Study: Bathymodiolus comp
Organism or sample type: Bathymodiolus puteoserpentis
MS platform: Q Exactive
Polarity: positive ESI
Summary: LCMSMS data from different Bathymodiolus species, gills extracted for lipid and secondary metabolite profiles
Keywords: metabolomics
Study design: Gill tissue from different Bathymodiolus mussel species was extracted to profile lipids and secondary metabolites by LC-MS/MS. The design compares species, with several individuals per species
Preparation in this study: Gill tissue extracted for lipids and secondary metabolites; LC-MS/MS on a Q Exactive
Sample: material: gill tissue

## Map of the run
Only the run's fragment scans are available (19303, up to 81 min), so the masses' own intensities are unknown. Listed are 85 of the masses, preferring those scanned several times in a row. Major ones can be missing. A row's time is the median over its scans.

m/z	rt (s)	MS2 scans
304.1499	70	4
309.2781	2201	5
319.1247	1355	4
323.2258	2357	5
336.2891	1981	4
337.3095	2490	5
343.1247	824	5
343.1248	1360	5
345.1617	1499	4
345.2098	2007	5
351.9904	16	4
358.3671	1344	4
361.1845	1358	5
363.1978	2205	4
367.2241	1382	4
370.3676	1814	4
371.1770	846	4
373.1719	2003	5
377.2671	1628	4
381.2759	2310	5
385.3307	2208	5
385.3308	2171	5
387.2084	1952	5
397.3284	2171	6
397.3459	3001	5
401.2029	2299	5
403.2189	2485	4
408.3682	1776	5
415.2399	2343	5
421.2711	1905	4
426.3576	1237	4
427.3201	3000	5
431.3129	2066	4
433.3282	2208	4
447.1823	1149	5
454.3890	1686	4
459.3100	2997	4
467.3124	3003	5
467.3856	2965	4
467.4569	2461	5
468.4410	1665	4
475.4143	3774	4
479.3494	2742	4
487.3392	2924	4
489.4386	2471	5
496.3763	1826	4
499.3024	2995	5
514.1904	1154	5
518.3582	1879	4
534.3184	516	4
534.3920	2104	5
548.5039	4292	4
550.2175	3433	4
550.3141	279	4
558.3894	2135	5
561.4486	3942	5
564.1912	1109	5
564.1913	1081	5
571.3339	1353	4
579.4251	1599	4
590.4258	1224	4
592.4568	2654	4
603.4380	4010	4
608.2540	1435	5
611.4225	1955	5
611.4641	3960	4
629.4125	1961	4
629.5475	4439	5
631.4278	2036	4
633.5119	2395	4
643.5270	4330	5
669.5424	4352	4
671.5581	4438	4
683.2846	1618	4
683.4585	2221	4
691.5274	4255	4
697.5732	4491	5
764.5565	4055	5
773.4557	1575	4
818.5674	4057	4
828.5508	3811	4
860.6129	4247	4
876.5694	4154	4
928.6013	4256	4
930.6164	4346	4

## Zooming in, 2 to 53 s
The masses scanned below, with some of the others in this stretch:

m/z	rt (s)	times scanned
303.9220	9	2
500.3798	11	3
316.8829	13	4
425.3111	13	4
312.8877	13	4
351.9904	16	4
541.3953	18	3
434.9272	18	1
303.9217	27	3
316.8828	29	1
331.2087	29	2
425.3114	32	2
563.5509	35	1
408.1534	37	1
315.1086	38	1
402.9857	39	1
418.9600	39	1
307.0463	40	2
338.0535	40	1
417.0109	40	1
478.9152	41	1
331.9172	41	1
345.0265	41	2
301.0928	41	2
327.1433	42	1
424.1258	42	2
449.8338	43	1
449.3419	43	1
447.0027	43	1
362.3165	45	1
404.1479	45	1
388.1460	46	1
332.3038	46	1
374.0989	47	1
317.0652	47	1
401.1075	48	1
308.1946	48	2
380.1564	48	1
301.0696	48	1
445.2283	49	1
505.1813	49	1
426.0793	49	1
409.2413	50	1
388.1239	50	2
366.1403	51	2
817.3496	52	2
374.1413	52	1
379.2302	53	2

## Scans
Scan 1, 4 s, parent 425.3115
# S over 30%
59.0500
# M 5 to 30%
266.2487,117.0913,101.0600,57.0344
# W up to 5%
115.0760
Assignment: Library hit: PPG (7); C21H44O8; [M+H]+; CC(O)COC(C)COC(C)COC(C)COC(C)COC(C)COC(C)CO.
Peaks:
57.0344: C3H5O+
59.0500: C3H7O+
115.0760: C6H11O2+
117.0913: C6H13O2+

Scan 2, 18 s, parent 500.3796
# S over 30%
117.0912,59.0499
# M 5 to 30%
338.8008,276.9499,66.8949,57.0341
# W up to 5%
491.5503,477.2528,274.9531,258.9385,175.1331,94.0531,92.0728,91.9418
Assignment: PPG (8), CC(O)COC(C)COC(C)COC(C)COC(C)COC(C)COC(C)COC(C)CO or a close isomer (C24H50O9, [M+NH4]+). Confidence 0.94.
Structure candidates for C24H50O9 [M+NH4]+, most likely first:
PPG (8), CC(O)COC(C)COC(C)COC(C)COC(C)COC(C)COC(C)COC(C)CO (0.35)
CC(O)COC(C)COC(C)COC(C)COCC(C)OCC(C)OCC(C)OCC(C)O (0.10)
other (0.55)
Peaks:
57.0341: C3H5O+
59.0499: C3H7O+
117.0912: C6H13O2+

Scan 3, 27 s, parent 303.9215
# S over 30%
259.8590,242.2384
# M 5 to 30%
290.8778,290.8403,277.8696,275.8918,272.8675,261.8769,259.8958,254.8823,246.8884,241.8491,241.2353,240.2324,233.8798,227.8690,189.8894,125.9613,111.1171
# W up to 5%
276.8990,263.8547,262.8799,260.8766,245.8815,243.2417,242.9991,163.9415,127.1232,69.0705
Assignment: Reads as inorganic or metal-containing ion. Confidence 0.80.

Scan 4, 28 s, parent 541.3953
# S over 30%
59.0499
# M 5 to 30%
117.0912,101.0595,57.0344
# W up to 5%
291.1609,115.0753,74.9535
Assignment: PPG (9), CC(O)COC(C)COC(C)COC(C)COC(C)COC(C)COC(C)COC(C)COC(C)CO or a close isomer (C27H56O10, [M+H]+). Confidence 0.92.
Structure candidates for C27H56O10 [M+H]+, most likely first:
PPG (9), CC(O)COC(C)COC(C)COC(C)COC(C)COC(C)COC(C)COC(C)COC(C)CO (0.47)
other (0.53)
Peaks:
57.0344: C3H5O+
59.0499: C3H7O+
101.0595: C5H9O2+
117.0912: C6H13O2+

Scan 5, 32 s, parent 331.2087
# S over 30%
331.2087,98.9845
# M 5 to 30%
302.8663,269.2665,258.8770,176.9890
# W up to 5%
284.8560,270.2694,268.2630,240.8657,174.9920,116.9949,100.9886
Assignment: C15H32NaO6+; most likely C15H32O6 as [M+Na]+. No structure assigned. Confidence 0.93. Likely class: Organooxygen compounds. This ion alone may not settle the call.

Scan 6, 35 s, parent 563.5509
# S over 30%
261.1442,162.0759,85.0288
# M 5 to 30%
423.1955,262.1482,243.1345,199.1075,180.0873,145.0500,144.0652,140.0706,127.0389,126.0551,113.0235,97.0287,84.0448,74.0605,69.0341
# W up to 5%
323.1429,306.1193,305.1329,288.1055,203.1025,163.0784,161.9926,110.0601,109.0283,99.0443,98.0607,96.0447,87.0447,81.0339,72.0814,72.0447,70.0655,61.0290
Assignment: Small ions: 145.0500 C6H9O4+, 140.0706 C7H10NO2+, 127.0389 C6H7O3+, 126.0551 C6H8NO2+, 113.0235 C5H5O3+, 97.0287 C5H5O2+, 85.0288 C4H5O2+, 84.0448 C4H6NO+, 74.0605 C3H8NO+, 69.0341 C4H5O+. No confident formula. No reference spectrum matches.

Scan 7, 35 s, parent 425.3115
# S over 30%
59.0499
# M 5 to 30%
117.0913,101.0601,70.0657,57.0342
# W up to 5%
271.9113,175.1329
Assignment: PPG (7), CC(O)COC(C)COC(C)COC(C)COC(C)COC(C)COC(C)CO or a close isomer (C21H44O8, [M+H]+). Confidence 0.95.
Structure candidates for C21H44O8 [M+H]+, most likely first:
PPG (7), CC(O)COC(C)COC(C)COC(C)COC(C)COC(C)COC(C)CO (0.49)
other (0.51)
Peaks:
57.0342: C3H5O+
59.0499: C3H7O+
101.0601: C5H9O2+
117.0913: C6H13O2+

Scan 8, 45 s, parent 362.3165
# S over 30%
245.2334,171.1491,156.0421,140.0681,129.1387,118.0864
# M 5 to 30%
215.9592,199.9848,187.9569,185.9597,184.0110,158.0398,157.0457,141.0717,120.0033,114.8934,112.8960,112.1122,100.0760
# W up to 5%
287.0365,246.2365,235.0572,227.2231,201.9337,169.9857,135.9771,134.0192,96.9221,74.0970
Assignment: Small ions: 129.1387 C7H17N2+, 118.0864 C5H12NO2+, 112.1122 C7H14N+, 100.0760 C5H10NO+. No confident formula. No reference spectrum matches.

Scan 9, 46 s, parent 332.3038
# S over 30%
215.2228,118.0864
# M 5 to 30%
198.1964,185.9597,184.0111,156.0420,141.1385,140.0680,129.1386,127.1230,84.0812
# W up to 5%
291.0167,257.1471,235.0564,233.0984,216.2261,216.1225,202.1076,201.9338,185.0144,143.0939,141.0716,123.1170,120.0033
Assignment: Small ions: 141.1385 C8H17N2+, 129.1386 C7H17N2+, 127.1230 C7H15N2+, 118.0864 C5H12NO2+, 84.0812 C5H10N+. Often a marker: 84.0812 (lysine or pipecolate immonium); isomers are possible. No confident formula. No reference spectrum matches.

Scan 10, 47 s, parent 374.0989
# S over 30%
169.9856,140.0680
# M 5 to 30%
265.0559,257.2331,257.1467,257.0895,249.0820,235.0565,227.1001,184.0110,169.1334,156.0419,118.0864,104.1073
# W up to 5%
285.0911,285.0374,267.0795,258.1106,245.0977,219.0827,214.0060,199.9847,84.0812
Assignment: Small ions: 118.0864 C5H12NO2+, 104.1073 C5H14NO+. No confident formula. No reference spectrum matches.

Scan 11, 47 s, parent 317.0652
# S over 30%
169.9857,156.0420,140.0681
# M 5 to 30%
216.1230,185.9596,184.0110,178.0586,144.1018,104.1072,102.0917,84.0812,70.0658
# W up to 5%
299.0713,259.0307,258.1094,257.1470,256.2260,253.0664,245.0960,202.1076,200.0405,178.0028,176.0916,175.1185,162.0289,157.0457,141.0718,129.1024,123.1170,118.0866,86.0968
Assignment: Small ions: 104.1072 C5H14NO+, 102.0917 C5H12NO+, 84.0812 C5H10N+, 70.0658 C4H8N+. No confident formula. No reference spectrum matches.

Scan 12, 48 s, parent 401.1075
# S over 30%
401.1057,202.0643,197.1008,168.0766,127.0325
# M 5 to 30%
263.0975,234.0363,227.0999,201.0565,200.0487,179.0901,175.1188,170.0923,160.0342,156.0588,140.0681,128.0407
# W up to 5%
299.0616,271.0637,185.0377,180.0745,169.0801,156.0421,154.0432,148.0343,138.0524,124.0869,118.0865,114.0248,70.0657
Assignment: C14H21N6O4S2+; most likely C14H20N6O4S2 as [M+H]+. No structure assigned. Confidence 0.92. Likely class: Carboxylic acids and derivatives.
Structure candidates for C14H20N6O4S2 [M+H]+, most likely first:
ovothiol A disulfide, Cn1cnc(SSc2ncn(C)c2CC(N)C(=O)O)c1CC(N)C(=O)O (0.44)
Cn1cnc(CC(N)C(=O)O)c1SSc1c(CC(N)C(=O)O)ncn1C (0.14)
other (0.42)
Peaks:
127.0325: C5H7N2S+
156.0588: C6H10N3S+
168.0766: C7H10N3O2+
170.0923: C7H12N3O2+
175.1188: C6H15N4O2+
200.0487: C7H10N3O2S+
202.0643: C7H12N3O2S+
234.0363: C7H12N3O2S2+
263.0975: C12H15N4OS+
401.1057: C14H21N6O4S2+ (precursor)

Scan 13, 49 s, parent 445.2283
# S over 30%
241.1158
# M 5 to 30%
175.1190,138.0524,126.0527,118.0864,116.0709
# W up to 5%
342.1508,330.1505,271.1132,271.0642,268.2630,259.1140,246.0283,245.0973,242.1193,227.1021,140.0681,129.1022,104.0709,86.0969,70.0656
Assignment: Small ions: 118.0864 C5H12NO2+, 116.0709 C5H10NO2+. No confident formula. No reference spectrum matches.

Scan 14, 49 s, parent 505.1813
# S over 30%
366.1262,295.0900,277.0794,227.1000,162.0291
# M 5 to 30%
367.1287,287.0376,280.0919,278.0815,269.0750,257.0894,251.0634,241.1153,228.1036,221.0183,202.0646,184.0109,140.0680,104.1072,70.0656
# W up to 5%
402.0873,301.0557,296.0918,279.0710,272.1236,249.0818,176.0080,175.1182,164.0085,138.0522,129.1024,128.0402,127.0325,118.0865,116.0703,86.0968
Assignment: Small ions: 104.1072 C5H14NO+, 70.0656 C4H8N+. No confident formula. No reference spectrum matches.

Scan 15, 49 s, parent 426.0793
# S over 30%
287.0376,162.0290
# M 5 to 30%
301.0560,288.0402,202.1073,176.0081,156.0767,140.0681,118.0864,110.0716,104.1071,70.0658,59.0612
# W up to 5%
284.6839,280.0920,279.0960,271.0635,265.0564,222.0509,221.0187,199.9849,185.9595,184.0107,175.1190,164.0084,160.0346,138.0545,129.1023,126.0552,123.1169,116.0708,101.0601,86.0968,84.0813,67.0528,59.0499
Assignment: Small ions: 156.0767 C6H10N3O2+, 118.0864 C5H12NO2+, 110.0716 C5H8N3+, 104.1071 C5H14NO+, 70.0658 C4H8N+. No confident formula. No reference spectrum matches.

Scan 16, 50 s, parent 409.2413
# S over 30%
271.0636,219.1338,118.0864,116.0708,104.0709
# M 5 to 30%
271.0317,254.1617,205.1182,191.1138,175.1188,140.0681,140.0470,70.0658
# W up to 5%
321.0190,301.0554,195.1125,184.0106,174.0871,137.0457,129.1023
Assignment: Small ions: 118.0864 C5H12NO2+, 116.0708 C5H10NO2+, 104.0709 C4H10NO2+, 70.0658 C4H8N+. Often a marker: 70.0658 (proline immonium); isomers are possible. No confident formula. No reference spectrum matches.

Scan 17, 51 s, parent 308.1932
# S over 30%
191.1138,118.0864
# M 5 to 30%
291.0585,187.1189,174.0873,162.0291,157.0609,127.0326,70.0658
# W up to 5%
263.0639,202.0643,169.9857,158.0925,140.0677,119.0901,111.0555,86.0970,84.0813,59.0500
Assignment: Small ions: 174.0873 C6H12N3O3+, 157.0609 C6H9N2O3+, 118.0864 C5H12NO2+, 70.0658 C4H8N+. No confident formula. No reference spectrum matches.

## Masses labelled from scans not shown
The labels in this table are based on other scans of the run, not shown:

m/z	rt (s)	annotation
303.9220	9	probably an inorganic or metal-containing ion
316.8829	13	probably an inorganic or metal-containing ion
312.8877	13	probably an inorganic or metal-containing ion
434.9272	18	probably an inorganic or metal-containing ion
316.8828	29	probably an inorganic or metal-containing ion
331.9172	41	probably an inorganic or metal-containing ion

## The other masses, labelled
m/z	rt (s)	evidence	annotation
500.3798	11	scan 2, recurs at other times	PPG (8) or an isomer, C24H50O9 [M+NH4]+, usually a lab contaminant (perhaps background, or a peak's tail)
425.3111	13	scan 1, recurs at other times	putatively PPG (7), C21H44O8 [M+H]+, usually a lab contaminant (perhaps background, or a peak's tail)
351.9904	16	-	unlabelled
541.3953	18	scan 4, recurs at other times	PPG (9) or an isomer, C27H56O10 [M+H]+, usually a lab contaminant (perhaps background, or a peak's tail)
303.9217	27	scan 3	probably an inorganic or metal-containing ion
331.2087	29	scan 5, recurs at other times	probably C15H32O6 [M+Na]+ (perhaps background, or a peak's tail)
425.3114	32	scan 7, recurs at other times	PPG (7) or an isomer, C21H44O8 [M+H]+, usually a lab contaminant (perhaps background, or a peak's tail)
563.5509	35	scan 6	unlabelled
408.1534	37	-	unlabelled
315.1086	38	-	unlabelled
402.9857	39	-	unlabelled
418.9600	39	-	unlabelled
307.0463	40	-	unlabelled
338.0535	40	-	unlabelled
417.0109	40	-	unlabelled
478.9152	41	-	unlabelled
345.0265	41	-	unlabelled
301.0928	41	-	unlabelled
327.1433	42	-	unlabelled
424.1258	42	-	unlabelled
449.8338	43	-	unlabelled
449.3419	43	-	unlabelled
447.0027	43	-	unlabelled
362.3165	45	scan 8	unlabelled
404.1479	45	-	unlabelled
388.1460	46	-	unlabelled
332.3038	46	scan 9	unlabelled
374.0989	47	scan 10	unlabelled
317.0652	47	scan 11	unlabelled
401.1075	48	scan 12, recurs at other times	probably C14H20N6O4S2 [M+H]+ (perhaps background, or a peak's tail)
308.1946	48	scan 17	unlabelled
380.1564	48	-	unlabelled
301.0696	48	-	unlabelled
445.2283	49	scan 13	unlabelled
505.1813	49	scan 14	unlabelled
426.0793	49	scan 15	unlabelled
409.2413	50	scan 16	unlabelled
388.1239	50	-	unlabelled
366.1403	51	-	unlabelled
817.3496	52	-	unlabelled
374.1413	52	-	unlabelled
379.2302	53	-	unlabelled